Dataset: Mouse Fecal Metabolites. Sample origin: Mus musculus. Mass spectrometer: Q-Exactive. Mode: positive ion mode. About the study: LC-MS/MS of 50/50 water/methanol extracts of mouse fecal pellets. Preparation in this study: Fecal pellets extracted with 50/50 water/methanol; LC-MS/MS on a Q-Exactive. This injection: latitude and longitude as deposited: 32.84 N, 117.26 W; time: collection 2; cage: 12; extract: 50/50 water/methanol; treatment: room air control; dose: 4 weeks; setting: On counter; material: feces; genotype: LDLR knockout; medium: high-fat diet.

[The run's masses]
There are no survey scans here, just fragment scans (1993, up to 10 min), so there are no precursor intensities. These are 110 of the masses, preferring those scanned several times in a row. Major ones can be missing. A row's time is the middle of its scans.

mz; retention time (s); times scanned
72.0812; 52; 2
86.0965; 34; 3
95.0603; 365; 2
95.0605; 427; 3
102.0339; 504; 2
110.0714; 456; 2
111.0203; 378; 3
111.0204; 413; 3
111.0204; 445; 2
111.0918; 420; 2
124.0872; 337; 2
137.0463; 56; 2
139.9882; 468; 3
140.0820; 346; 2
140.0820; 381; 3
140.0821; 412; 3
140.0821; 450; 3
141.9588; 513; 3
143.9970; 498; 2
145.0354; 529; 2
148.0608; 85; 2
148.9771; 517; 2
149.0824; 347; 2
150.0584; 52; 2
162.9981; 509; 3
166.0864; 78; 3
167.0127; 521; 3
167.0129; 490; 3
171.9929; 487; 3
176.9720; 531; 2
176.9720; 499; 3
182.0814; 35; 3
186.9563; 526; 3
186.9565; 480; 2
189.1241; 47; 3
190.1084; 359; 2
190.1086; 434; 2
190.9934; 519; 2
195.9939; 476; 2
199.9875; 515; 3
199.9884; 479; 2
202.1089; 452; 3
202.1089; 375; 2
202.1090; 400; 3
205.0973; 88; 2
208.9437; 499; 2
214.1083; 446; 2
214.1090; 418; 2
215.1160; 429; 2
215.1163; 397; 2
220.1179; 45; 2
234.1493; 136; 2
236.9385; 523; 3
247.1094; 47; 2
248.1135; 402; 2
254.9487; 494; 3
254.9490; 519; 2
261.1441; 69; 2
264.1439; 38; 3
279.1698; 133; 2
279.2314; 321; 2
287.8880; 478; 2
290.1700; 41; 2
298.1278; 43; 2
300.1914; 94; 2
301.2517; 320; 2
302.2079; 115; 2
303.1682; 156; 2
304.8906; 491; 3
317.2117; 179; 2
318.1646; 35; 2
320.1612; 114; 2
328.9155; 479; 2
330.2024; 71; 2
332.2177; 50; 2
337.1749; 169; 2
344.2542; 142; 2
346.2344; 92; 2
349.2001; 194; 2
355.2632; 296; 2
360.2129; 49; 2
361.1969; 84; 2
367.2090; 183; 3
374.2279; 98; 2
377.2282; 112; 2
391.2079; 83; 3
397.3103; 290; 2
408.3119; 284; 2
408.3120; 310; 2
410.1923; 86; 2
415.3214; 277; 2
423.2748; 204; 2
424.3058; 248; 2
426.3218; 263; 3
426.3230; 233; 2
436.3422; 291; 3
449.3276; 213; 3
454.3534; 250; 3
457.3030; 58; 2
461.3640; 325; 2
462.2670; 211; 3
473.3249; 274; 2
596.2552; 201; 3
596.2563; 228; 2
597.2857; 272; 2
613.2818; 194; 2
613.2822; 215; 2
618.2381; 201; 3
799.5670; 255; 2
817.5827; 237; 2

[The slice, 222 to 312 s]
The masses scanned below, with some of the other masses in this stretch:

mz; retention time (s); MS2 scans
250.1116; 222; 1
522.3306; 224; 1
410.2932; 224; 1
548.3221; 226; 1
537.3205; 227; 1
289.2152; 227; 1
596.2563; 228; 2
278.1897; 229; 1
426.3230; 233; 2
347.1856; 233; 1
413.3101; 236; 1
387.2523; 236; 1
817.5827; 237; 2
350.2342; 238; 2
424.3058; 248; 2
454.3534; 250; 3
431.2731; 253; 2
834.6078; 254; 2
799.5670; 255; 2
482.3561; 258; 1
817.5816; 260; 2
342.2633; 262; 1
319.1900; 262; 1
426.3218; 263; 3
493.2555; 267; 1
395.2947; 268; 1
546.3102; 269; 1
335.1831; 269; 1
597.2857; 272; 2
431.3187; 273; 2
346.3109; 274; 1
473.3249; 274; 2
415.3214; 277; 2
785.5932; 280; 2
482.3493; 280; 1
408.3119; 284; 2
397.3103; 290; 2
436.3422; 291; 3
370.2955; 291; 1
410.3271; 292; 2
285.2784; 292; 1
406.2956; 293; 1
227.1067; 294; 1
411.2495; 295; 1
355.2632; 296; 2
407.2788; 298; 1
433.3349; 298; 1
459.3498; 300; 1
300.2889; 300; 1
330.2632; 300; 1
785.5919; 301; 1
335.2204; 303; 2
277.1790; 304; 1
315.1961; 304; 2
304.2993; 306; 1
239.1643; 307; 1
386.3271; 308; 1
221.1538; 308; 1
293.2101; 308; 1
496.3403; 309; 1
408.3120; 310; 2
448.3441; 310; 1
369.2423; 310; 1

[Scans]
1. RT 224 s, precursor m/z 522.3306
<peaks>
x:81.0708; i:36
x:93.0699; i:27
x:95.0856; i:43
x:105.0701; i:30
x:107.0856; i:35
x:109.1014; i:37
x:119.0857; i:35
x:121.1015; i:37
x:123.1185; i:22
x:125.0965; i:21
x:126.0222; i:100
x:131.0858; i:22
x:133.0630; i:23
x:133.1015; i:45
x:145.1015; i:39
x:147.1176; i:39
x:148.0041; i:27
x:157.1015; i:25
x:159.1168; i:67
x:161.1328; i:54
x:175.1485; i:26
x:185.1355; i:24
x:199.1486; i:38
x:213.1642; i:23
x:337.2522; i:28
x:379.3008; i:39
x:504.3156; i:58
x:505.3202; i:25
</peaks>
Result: Fragments with one fitting formula: 161.1328 C12H17+, 159.1168 C12H15+, 157.1015 C12H13+, 147.1176 C11H15+, 145.1015 C11H13+, 133.1015 C10H13+, 131.0858 C10H11+, 125.0965 C8H13O+, 121.1015 C9H13+, 119.0857 C9H11+, 109.1014 C8H13+, 107.0856 C8H11+, 105.0701 C8H9+, 95.0856 C7H11+, 93.0699 C7H9+, 81.0708 C6H9+.

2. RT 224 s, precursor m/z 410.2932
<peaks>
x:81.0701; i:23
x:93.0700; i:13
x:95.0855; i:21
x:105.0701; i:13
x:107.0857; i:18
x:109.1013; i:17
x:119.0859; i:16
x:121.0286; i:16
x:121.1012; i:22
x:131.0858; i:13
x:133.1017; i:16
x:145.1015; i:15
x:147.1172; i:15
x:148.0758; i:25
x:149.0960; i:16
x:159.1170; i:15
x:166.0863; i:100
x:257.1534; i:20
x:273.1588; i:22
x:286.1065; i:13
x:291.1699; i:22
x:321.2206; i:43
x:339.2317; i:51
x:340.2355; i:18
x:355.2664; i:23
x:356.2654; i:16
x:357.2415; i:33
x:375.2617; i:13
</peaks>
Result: Fragments with one fitting formula: 159.1170 C12H15+, 147.1172 C11H15+, 145.1015 C11H13+, 133.1017 C10H13+, 131.0858 C10H11+, 121.1012 C9H13+, 119.0859 C9H11+, 109.1013 C8H13+, 107.0857 C8H11+, 105.0701 C8H9+, 95.0855 C7H11+, 93.0700 C7H9+, 81.0701 C6H9+.

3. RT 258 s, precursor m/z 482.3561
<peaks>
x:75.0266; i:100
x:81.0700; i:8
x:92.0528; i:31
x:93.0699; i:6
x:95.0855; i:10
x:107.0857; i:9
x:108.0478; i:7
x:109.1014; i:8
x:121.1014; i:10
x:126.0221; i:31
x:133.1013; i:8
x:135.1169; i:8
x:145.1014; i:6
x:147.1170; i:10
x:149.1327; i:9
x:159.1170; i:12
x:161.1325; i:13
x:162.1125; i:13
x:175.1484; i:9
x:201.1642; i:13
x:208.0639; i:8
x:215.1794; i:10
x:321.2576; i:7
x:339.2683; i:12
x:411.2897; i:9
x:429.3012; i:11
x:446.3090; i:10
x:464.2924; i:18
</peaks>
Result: Fragments with one fitting formula: 161.1325 C12H17+, 159.1170 C12H15+, 149.1327 C11H17+, 147.1170 C11H15+, 145.1014 C11H13+, 135.1169 C10H15+, 133.1013 C10H13+, 121.1014 C9H13+, 109.1014 C8H13+, 107.0857 C8H11+, 95.0855 C7H11+, 93.0699 C7H9+, 81.0700 C6H9+.

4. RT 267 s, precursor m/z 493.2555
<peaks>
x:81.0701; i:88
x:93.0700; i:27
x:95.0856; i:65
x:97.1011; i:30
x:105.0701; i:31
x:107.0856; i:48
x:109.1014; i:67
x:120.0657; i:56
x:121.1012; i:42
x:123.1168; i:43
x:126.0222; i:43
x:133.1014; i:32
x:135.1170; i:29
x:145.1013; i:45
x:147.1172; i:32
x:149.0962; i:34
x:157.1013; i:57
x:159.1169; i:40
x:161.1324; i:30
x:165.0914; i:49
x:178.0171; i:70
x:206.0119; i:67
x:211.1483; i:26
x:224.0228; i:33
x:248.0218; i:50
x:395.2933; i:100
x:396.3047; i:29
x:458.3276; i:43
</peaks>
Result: Fragments with one fitting formula: 161.1324 C12H17+, 159.1169 C12H15+, 157.1013 C12H13+, 147.1172 C11H15+, 145.1013 C11H13+, 135.1170 C10H15+, 133.1014 C10H13+, 123.1168 C9H15+, 121.1012 C9H13+, 120.0657 C4H10NO3+, 109.1014 C8H13+, 107.0856 C8H11+, 105.0701 C8H9+, 97.1011 C7H13+, 95.0856 C7H11+, 93.0700 C7H9+, 81.0701 C6H9+.

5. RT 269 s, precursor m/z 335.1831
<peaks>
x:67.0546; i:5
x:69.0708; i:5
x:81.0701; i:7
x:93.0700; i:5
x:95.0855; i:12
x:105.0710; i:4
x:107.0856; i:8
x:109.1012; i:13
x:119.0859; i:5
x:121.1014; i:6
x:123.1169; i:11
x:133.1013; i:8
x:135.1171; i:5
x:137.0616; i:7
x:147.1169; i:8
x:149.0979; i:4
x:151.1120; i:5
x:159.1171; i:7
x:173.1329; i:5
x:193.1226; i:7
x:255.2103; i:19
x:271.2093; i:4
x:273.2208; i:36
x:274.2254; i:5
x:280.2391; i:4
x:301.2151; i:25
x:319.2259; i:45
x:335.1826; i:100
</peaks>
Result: Tentative composition C17H28NaO5+.

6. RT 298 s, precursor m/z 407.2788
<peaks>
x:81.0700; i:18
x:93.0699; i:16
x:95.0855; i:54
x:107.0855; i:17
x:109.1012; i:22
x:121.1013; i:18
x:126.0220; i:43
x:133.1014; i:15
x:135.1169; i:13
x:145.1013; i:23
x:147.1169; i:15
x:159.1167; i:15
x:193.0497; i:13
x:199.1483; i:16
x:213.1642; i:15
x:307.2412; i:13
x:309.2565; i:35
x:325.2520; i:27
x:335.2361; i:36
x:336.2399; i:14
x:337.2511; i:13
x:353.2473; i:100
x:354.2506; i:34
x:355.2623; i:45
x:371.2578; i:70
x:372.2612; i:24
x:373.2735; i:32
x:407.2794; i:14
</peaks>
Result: Ion C24H39O5+, likely [M+H]+ of C24H38O5; structure open. Confidence 0.97. Class: Steroids and steroid derivatives.
Peak formulas, by exact mass: m/z 407.2794 C24H39O5+ precursor; m/z 371.2578 C24H35O3+ loss of 2 H2O; m/z 353.2473 C24H33O2+ loss of 3 H2O; m/z 335.2361 C24H31O+; m/z 325.2520 C23H33O+; m/z 309.2565 C23H33+; m/z 307.2412 C23H31+; m/z 213.1642 C16H21+ loss of C8H18O5; m/z 199.1483 C15H19+; m/z 193.0497 C10H9O4+; m/z 159.1167 C12H15+; m/z 147.1169 C11H15+; m/z 145.1013 C11H13+; m/z 135.1169 C10H15+; m/z 133.1014 C10H13+; m/z 121.1013 C9H13+; m/z 109.1012 C8H13+; m/z 107.0855 C8H11+; m/z 95.0855 C7H11+; m/z 93.0699 C7H9+; m/z 81.0700 C6H9+

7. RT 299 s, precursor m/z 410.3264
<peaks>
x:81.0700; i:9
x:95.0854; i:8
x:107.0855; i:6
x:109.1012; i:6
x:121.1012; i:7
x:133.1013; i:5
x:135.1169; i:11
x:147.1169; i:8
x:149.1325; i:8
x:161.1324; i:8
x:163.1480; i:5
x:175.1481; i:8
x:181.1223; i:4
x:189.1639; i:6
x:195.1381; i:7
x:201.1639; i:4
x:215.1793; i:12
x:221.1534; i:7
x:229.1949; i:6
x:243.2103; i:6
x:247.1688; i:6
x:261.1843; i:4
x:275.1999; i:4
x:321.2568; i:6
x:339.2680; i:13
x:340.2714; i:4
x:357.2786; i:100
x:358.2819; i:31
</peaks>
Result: C24H40O4, seen as [M+NH4]+. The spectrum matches Deoxycholic acid, CC(CCC(=O)O)C1CCC2C3CCC4CC(O)CCC4(C)C3CC(O)C12C (MSI level 2). Alternative with the same formula: ChenoDeoxyCholic acid (CC(CCC(=O)O)C1CCC2C3C(O)CC4CC(O)CCC4(C)C3CCC12C).
Peak formulas, by exact mass: m/z 357.2786 C24H37O2+ loss of 2 H2O + NH3; m/z 339.2680 C24H35O+; m/z 321.2568 C24H33+; m/z 221.1534 C14H21O2+ loss of C10H23NO2; m/z 215.1793 C16H23+; m/z 201.1639 C15H21+; m/z 195.1381 C12H19O2+; m/z 189.1639 C14H21+; m/z 181.1223 C11H17O2+; m/z 175.1481 C13H19+; m/z 163.1480 C12H19+; m/z 161.1324 C12H17+; m/z 149.1325 C11H17+; m/z 147.1169 C11H15+; m/z 135.1169 C10H15+; m/z 133.1013 C10H13+; m/z 121.1012 C9H13+; m/z 109.1012 C8H13+; m/z 107.0855 C8H11+; m/z 95.0854 C7H11+; m/z 81.0700 C6H9+

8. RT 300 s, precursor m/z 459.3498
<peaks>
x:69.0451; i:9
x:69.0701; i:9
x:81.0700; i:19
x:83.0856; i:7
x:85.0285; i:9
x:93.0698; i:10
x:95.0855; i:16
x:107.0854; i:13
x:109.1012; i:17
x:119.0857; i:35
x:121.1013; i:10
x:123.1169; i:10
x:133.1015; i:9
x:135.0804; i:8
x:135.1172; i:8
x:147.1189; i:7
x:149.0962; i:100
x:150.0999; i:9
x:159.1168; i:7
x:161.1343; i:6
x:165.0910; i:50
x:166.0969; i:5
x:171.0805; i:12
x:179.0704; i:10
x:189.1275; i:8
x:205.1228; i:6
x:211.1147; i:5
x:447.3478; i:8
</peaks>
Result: Composition C29H47O4+; not identified further. Confidence 0.97. Class: Prenol lipids.
Peak formulas, by exact mass: m/z 205.1228 C13H17O2+; m/z 189.1275 C13H17O+; m/z 179.0704 C10H11O3+; m/z 171.0805 C12H11O+; m/z 165.0910 C10H13O2+; m/z 159.1168 C12H15+; m/z 149.0962 C10H13O+; m/z 135.1172 C10H15+; m/z 135.0804 C9H11O+; m/z 133.1015 C10H13+; m/z 123.1169 C9H15+; m/z 121.1013 C9H13+; m/z 119.0857 C9H11+; m/z 109.1012 C8H13+; m/z 107.0854 C8H11+; m/z 95.0855 C7H11+; m/z 93.0698 C7H9+; m/z 85.0285 C4H5O2+; m/z 83.0856 C6H11+; m/z 81.0700 C6H9+; m/z 69.0701 C5H9+

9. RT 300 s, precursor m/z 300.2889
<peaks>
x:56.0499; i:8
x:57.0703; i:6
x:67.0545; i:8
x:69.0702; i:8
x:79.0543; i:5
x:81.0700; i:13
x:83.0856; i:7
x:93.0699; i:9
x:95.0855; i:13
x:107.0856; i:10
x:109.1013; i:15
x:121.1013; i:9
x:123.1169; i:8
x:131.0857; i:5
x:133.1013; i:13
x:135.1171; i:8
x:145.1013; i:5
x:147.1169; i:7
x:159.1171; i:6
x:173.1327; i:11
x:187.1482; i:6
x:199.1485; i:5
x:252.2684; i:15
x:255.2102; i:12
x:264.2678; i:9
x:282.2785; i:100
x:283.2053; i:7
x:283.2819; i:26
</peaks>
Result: Ion C18H38NO2+, likely [M+H]+ of C18H37NO2; structure open. Confidence 1.00.
Peak formulas, by exact mass: m/z 282.2785 C18H36NO+ loss of H2O; m/z 264.2678 C18H34N+ loss of 2 H2O; m/z 252.2684 C17H34N+ loss of CH4O2; m/z 147.1169 C11H15+; m/z 135.1171 C10H15+; m/z 133.1013 C10H13+; m/z 123.1169 C9H15+; m/z 121.1013 C9H13+; m/z 109.1013 C8H13+; m/z 107.0856 C8H11+; m/z 95.0855 C7H11+; m/z 93.0699 C7H9+; m/z 83.0856 C6H11+; m/z 81.0700 C6H9+; m/z 79.0543 C6H7+; m/z 69.0702 C5H9+; m/z 67.0545 C5H7+; m/z 57.0703 C4H9+; m/z 56.0499 C3H6N+

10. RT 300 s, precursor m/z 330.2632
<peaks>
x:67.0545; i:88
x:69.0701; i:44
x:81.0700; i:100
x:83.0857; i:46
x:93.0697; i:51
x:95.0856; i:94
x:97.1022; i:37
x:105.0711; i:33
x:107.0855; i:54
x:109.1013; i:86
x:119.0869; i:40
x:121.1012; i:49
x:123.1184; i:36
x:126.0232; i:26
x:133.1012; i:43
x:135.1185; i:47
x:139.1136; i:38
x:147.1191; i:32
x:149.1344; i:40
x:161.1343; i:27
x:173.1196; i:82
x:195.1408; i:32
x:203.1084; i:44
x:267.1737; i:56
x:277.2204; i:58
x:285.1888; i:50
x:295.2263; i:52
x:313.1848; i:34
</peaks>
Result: Composition C18H36NO4+; not identified further. Confidence 1.00.
Peak formulas, by exact mass: m/z 295.2263 C18H31O3+ loss of H2O + NH3; m/z 173.1196 C12H15N+•; m/z 133.1012 C10H13+; m/z 121.1012 C9H13+; m/z 109.1013 C8H13+; m/z 107.0855 C8H11+; m/z 97.1022 C7H13+; m/z 95.0856 C7H11+; m/z 93.0697 C7H9+; m/z 83.0857 C6H11+; m/z 81.0700 C6H9+; m/z 69.0701 C5H9+; m/z 67.0545 C5H7+

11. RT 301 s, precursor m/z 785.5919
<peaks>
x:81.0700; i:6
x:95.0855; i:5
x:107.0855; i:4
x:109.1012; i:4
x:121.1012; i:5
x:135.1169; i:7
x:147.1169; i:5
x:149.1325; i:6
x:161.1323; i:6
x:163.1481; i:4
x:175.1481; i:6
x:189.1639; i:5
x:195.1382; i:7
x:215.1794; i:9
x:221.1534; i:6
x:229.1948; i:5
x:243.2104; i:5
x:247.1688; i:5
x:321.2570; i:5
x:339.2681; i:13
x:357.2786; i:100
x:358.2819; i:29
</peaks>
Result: Composition C48H81O8+; not identified further. Confidence 1.00. Class: Steroids and steroid derivatives.
Peak formulas, by exact mass: m/z 357.2786 C24H37O2+; m/z 339.2681 C24H35O+; m/z 321.2570 C24H33+; m/z 247.1688 C16H23O2+; m/z 243.2104 C18H27+; m/z 229.1948 C17H25+; m/z 221.1534 C14H21O2+; m/z 215.1794 C16H23+; m/z 195.1382 C12H19O2+; m/z 189.1639 C14H21+; m/z 175.1481 C13H19+; m/z 163.1481 C12H19+; m/z 161.1323 C12H17+; m/z 149.1325 C11H17+; m/z 147.1169 C11H15+; m/z 135.1169 C10H15+; m/z 121.1012 C9H13+; m/z 109.1012 C8H13+; m/z 107.0855 C8H11+; m/z 95.0855 C7H11+; m/z 81.0700 C6H9+

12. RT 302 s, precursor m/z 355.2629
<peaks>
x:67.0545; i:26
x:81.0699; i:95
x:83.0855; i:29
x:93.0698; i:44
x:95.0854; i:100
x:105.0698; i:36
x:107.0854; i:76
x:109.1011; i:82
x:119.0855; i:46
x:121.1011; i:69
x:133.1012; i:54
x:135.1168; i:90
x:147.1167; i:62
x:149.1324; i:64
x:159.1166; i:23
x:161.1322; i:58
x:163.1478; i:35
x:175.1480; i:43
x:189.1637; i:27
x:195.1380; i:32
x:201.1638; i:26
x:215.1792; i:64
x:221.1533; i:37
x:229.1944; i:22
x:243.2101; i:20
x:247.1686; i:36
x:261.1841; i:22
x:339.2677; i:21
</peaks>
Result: Composition C24H35O2+; not identified further. Confidence 1.00. Class: Steroids and steroid derivatives. May be an in-source fragment.
Peak formulas, by exact mass: m/z 261.1841 C17H25O2+ loss of C7H10; m/z 247.1686 C16H23O2+ loss of C8H12; m/z 243.2101 C18H27+ loss of C6H8O2; m/z 229.1944 C17H25+ loss of C7H10O2; m/z 221.1533 C14H21O2+ loss of C10H14; m/z 215.1792 C16H23+ loss of C8H12O2; m/z 201.1638 C15H21+ loss of C9H14O2; m/z 195.1380 C12H19O2+ loss of C12H16; m/z 189.1637 C14H21+ loss of C10H14O2; m/z 175.1480 C13H19+ loss of C11H16O2; m/z 163.1478 C12H19+ loss of C12H16O2; m/z 161.1322 C12H17+ loss of C12H18O2; m/z 159.1166 C12H15+ loss of C12H20O2; m/z 149.1324 C11H17+; m/z 147.1167 C11H15+; m/z 135.1168 C10H15+; m/z 133.1012 C10H13+; m/z 121.1011 C9H13+; m/z 119.0855 C9H11+; m/z 109.1011 C8H13+; m/z 107.0854 C8H11+; m/z 105.0698 C8H9+; m/z 95.0854 C7H11+; m/z 93.0698 C7H9+; m/z 83.0855 C6H11+; m/z 81.0699 C6H9+; m/z 67.0545 C5H7+

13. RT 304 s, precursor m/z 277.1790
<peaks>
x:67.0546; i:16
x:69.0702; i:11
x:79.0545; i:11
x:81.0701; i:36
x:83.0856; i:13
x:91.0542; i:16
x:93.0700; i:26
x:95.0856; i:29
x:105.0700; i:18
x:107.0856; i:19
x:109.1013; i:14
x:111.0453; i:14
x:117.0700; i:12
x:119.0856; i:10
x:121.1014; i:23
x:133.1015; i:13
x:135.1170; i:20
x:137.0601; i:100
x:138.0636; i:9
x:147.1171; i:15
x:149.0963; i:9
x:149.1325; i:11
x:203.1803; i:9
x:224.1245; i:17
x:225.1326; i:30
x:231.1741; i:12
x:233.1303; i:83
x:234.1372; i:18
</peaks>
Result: Composition C17H25O3+; not identified further. Confidence 1.00.
Peak formulas, by exact mass: m/z 231.1741 C16H23O+ loss of CH2O2; m/z 203.1803 C15H23+ loss of C2H2O3; m/z 149.1325 C11H17+ loss of C6H8O3; m/z 149.0963 C10H13O+ loss of C7H12O2; m/z 147.1171 C11H15+ loss of C6H10O3; m/z 137.0601 C8H9O2+ loss of C9H16O; m/z 135.1170 C10H15+ loss of C7H10O3; m/z 133.1015 C10H13+ loss of C7H12O3; m/z 121.1014 C9H13+ loss of C8H12O3; m/z 119.0856 C9H11+ loss of C8H14O3; m/z 117.0700 C9H9+ loss of C8H16O3; m/z 109.1013 C8H13+ loss of C9H12O3; m/z 107.0856 C8H11+ loss of C9H14O3; m/z 105.0700 C8H9+ loss of C9H16O3; m/z 95.0856 C7H11+ loss of C10H14O3; m/z 93.0700 C7H9+ loss of C10H16O3; m/z 91.0542 C7H7+ loss of C10H18O3; m/z 83.0856 C6H11+ loss of C11H14O3; m/z 81.0701 C6H9+ loss of C11H16O3; m/z 79.0545 C6H7+ loss of C11H18O3; m/z 69.0702 C5H9+; m/z 67.0546 C5H7+
Structure candidates for C17H24O3 [M+H]+, most likely first: 15% shogaol, CCCCCC=CC(=O)CCc1ccc(O)c(OC)c1; 85% something else

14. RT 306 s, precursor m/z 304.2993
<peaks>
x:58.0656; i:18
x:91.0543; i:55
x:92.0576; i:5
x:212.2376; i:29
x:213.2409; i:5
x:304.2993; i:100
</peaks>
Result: [M]+ of C21H38N: Benzododecinium, CCCCCCCCCCCC[N+](C)(C)Cc1ccccc1, or an isomer much like it. Confidence 0.96. Class: Benzene and substituted derivatives.
Peak formulas, by exact mass: m/z 304.2993 C21H38N+ precursor; m/z 212.2376 C14H30N+ loss of C7H8; m/z 91.0543 C7H7+; m/z 58.0656 C3H8N+

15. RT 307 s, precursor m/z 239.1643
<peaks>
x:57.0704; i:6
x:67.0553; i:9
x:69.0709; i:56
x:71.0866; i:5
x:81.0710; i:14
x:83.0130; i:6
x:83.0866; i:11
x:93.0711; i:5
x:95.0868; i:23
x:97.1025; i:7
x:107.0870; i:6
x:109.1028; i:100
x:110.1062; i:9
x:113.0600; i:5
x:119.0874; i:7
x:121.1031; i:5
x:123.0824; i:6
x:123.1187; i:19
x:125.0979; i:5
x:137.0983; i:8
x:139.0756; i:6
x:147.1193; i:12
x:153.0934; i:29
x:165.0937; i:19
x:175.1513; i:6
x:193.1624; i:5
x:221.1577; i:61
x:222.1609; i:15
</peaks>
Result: Composition C14H23O3+; not identified further. Another ion of the same compound would help confirm this.

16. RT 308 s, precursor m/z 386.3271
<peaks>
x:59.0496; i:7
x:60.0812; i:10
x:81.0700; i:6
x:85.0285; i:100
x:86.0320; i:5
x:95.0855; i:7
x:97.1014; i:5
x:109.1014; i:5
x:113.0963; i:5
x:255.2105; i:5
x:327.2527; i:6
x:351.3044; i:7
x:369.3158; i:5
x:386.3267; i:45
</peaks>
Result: CAR 15:0, C22H43NO4, [M+H]+; acylcarnitine by its class-specific fragments.
Peak formulas, by exact mass: m/z 386.3267 C22H44NO4+ precursor; m/z 327.2527 C19H35O4+ loss of C3H9N; m/z 255.2105 C19H27+; m/z 113.0963 C7H13O+; m/z 109.1014 C8H13+; m/z 97.1014 C7H13+; m/z 95.0855 C7H11+; m/z 85.0285 C4H5O2+; m/z 81.0700 C6H9+; m/z 60.0812 C3H10N+; m/z 59.0496 C3H7O+

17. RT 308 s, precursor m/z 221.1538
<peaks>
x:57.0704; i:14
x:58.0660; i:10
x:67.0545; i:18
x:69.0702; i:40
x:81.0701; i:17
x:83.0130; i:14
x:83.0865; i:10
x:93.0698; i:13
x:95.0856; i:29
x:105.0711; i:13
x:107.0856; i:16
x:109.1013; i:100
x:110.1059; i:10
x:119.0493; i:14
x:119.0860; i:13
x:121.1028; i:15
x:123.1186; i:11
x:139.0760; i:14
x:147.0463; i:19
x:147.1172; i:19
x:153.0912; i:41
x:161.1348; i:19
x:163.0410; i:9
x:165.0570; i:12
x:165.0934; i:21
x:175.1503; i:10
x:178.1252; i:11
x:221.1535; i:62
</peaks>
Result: Composition C14H21O2+; not identified further. Confidence 1.00.
Peak formulas, by exact mass: m/z 221.1535 C14H21O2+ precursor; m/z 153.0912 C9H13O2+ loss of C5H8; m/z 147.1172 C11H15+ loss of C3H6O2; m/z 139.0760 C8H11O2+ loss of C6H10; m/z 119.0860 C9H11+ loss of C5H10O2; m/z 119.0493 C8H7O+ loss of C6H14O; m/z 109.1013 C8H13+ loss of C6H8O2; m/z 107.0856 C8H11+ loss of C6H10O2; m/z 95.0856 C7H11+ loss of C7H10O2; m/z 93.0698 C7H9+ loss of C7H12O2; m/z 83.0865 C6H11+ loss of C8H10O2; m/z 83.0130 C4H3O2+ loss of C10H18; m/z 81.0701 C6H9+ loss of C8H12O2; m/z 69.0702 C5H9+ loss of C9H12O2; m/z 67.0545 C5H7+ loss of C9H14O2; m/z 57.0704 C4H9+ loss of C10H12O2

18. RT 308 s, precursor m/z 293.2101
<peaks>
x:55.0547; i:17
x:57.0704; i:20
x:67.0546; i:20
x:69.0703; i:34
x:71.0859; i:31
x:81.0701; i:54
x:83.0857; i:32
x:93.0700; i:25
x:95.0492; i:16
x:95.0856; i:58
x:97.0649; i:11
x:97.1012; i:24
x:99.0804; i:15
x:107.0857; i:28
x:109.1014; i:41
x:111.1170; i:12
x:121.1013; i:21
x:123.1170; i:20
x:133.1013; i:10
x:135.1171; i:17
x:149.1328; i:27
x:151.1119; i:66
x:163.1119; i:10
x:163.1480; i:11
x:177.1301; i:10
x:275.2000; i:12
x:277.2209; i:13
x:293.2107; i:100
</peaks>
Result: Composition C18H29O3+; not identified further. Confidence 1.00. Class: Fatty Acyls.
Peak formulas, by exact mass: m/z 293.2107 C18H29O3+ precursor; m/z 275.2000 C18H27O2+ loss of H2O; m/z 163.1480 C12H19+ loss of C6H10O3; m/z 163.1119 C11H15O+ loss of C7H14O2; m/z 151.1119 C10H15O+ loss of C8H14O2; m/z 149.1328 C11H17+ loss of C7H12O3; m/z 135.1171 C10H15+ loss of C8H14O3; m/z 133.1013 C10H13+ loss of C8H16O3; m/z 123.1170 C9H15+ loss of C9H14O3; m/z 121.1013 C9H13+ loss of C9H16O3; m/z 111.1170 C8H15+ loss of C10H14O3; m/z 109.1014 C8H13+ loss of C10H16O3; m/z 107.0857 C8H11+ loss of C10H18O3; m/z 99.0804 C6H11O+ loss of C12H18O2; m/z 97.1012 C7H13+ loss of C11H16O3; m/z 97.0649 C6H9O+ loss of C12H20O2; m/z 95.0856 C7H11+ loss of C11H18O3; m/z 95.0492 C6H7O+ loss of C12H22O2; m/z 93.0700 C7H9+; m/z 83.0857 C6H11+; m/z 81.0701 C6H9+; m/z 71.0859 C5H11+; m/z 69.0703 C5H9+; m/z 67.0546 C5H7+; m/z 57.0704 C4H9+; m/z 55.0547 C4H7+

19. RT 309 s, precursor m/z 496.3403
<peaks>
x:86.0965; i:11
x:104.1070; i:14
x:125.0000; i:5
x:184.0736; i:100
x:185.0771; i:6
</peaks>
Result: Lipid: LPC 16:0 (C24H50NO7P, [M+H]+).
Peak formulas, by exact mass: m/z 184.0736 C5H15NO4P+; m/z 125.0000 C2H6O4P+; m/z 104.1070 C5H14NO+; m/z 86.0965 C5H12N+

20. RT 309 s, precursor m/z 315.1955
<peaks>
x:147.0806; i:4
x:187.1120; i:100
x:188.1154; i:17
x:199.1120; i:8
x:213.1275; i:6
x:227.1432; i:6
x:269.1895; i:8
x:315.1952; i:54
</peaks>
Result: [M+H]+, C20H26O3, c12cc(C(C)C)ccc1C1(C)CCCC(C)(C(=O)O)C1CC2=O, 1,4a-dimethyl-9-oxo-7-propan-2-yl-3,4,10,10a-tetrahydro-2H-phenanthrene-1-carboxylic acid [level 2].
Peak formulas, by exact mass: m/z 315.1952 C20H27O3+ precursor; m/z 269.1895 C19H25O+ loss of CH2O2; m/z 227.1432 C16H19O+ loss of C4H8O2; m/z 213.1275 C15H17O+ loss of C5H10O2; m/z 199.1120 C14H15O+ loss of C6H12O2; m/z 187.1120 C13H15O+ loss of C7H12O2; m/z 147.0806 C10H11O+ loss of C10H16O2

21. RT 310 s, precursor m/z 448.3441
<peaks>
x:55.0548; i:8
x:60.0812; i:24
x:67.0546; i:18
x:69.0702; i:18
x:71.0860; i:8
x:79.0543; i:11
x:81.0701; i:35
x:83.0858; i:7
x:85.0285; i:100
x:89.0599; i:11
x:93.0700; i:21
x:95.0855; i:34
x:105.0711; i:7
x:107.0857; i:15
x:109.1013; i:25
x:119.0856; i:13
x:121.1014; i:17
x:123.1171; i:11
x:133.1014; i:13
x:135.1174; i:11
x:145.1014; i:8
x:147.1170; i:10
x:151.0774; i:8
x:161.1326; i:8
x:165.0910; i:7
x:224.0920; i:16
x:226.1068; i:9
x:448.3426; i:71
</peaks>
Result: [M+H]+ of C27H45NO4. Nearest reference: CAR 20:4; the fit is partial. Belongs to acylcarnitine.
Peak formulas, by exact mass: m/z 448.3426 C27H46NO4+ precursor; m/z 161.1326 C12H17+; m/z 147.1170 C11H15+; m/z 145.1014 C11H13+; m/z 135.1174 C10H15+; m/z 133.1014 C10H13+; m/z 123.1171 C9H15+; m/z 121.1014 C9H13+; m/z 119.0856 C9H11+; m/z 109.1013 C8H13+; m/z 107.0857 C8H11+; m/z 95.0855 C7H11+; m/z 93.0700 C7H9+; m/z 85.0285 C4H5O2+; m/z 83.0858 C6H11+; m/z 81.0701 C6H9+; m/z 79.0543 C6H7+; m/z 69.0702 C5H9+; m/z 67.0546 C5H7+; m/z 60.0812 C3H10N+; m/z 55.0548 C4H7+

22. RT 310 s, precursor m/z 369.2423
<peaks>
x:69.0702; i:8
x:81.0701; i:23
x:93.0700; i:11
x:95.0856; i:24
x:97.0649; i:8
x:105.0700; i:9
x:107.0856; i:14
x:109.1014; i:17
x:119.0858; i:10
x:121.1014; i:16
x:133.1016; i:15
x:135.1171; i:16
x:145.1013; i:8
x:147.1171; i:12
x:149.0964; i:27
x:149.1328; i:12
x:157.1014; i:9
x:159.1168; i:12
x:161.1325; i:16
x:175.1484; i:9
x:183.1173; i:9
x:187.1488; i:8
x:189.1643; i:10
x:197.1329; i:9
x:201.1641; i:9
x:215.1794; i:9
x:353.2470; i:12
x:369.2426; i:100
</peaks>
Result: Tentative composition C24H33O3+. Confidence 0.78.
Peak formulas, by exact mass: m/z 369.2426 C24H33O3+ precursor; m/z 215.1794 C16H23+ loss of C8H10O3; m/z 201.1641 C15H21+ loss of C9H12O3; m/z 197.1329 C15H17+ loss of C9H16O3; m/z 189.1643 C14H21+ loss of C10H12O3; m/z 187.1488 C14H19+ loss of C10H14O3; m/z 183.1173 C14H15+ loss of C10H18O3; m/z 175.1484 C13H19+ loss of C11H14O3; m/z 161.1325 C12H17+; m/z 159.1168 C12H15+; m/z 157.1014 C12H13+; m/z 149.1328 C11H17+; m/z 149.0964 C10H13O+; m/z 147.1171 C11H15+; m/z 145.1013 C11H13+; m/z 135.1171 C10H15+; m/z 133.1016 C10H13+; m/z 121.1014 C9H13+; m/z 119.0858 C9H11+; m/z 109.1014 C8H13+; m/z 107.0856 C8H11+; m/z 105.0700 C8H9+; m/z 97.0649 C6H9O+; m/z 95.0856 C7H11+; m/z 93.0700 C7H9+; m/z 81.0701 C6H9+; m/z 69.0702 C5H9+

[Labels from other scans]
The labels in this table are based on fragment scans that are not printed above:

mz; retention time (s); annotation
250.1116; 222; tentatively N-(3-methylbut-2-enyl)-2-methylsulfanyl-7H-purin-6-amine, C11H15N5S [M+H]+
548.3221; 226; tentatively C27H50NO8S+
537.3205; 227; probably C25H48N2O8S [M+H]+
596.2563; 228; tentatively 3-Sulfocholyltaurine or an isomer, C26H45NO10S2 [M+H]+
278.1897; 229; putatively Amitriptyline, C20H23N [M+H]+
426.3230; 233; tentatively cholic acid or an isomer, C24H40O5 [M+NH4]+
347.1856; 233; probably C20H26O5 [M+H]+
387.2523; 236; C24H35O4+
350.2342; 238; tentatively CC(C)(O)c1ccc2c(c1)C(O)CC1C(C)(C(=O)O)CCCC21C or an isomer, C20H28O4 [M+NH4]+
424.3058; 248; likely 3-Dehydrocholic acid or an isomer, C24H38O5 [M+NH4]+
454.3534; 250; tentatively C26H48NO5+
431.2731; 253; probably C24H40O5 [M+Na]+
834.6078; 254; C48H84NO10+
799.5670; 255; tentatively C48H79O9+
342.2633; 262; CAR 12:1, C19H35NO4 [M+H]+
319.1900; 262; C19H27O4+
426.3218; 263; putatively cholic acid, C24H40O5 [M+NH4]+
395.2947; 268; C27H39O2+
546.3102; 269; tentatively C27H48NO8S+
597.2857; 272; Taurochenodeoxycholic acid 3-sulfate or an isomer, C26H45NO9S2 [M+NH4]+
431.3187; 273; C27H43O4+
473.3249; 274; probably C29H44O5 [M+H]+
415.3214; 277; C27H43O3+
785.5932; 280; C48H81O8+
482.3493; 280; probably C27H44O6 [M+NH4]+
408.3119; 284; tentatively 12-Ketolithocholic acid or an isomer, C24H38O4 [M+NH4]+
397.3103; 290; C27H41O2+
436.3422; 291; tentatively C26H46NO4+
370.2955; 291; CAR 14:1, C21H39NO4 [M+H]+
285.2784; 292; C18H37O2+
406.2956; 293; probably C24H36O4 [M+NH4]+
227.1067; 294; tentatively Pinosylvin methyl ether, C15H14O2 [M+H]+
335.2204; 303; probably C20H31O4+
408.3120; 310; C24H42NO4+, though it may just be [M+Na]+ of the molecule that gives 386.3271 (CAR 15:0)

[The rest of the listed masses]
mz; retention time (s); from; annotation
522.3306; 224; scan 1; unassigned
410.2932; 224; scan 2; unassigned
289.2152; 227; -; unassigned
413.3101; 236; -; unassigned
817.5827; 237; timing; probably [2M+H]+ of the molecule that gives 426.3230 (tentatively cholic acid or an isomer)
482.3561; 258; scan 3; unassigned
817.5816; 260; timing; probably [2M+H]+ of the molecule that gives 426.3218 (putatively cholic acid)
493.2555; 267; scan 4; unassigned
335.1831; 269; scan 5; tentatively C17H28NaO5+
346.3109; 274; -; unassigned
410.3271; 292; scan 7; putatively Deoxycholic acid or an isomer, C24H40O4 [M+NH4]+
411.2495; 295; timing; probably [M+Na]+ of the molecule that gives 406.2956 (C24H36O4)
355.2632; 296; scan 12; C24H35O2+
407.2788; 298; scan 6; probably C24H38O5 [M+H]+
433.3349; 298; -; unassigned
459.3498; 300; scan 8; C29H47O4+
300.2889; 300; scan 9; probably C18H37NO2 [M+H]+
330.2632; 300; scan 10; C18H36NO4+
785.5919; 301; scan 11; C48H81O8+
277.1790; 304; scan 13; C17H25O3+
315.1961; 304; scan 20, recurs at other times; putatively 1,4a-dimethyl-9-oxo-7-propan-2-yl-3,4,10,10a-tetrahydro-2H-phenanthrene-1-carboxylic acid, C20H26O3 [M+H]+ (perhaps background, or a peak's tail)
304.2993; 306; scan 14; Benzododecinium or an isomer, C21H38N [M]+, usually a lab contaminant
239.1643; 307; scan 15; probably C14H23O3+
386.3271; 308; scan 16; CAR 15:0, C22H43NO4 [M+H]+
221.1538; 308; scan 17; C14H21O2+
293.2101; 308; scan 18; C18H29O3+
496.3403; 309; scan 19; LPC 16:0, C24H50NO7P [M+H]+
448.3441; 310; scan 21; tentatively CAR 20:4 or an isomer, C27H45NO4 [M+H]+
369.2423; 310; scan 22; tentatively C24H33O3+

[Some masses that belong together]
- At 233 s, 2 masses probably come from one molecule, tentatively cholic acid or an isomer (C24H40O5): 426.3230 [M+NH4]+ and 817.5827 [2M+H]+.
- At 263 s, 2 masses probably come from one molecule, putatively cholic acid (C24H40O5): 426.3218 [M+NH4]+ and 817.5816 [2M+H]+.
- At 293 s, 2 masses probably come from one molecule, C24H36O4: 406.2956 [M+NH4]+ and 411.2495 [M+Na]+.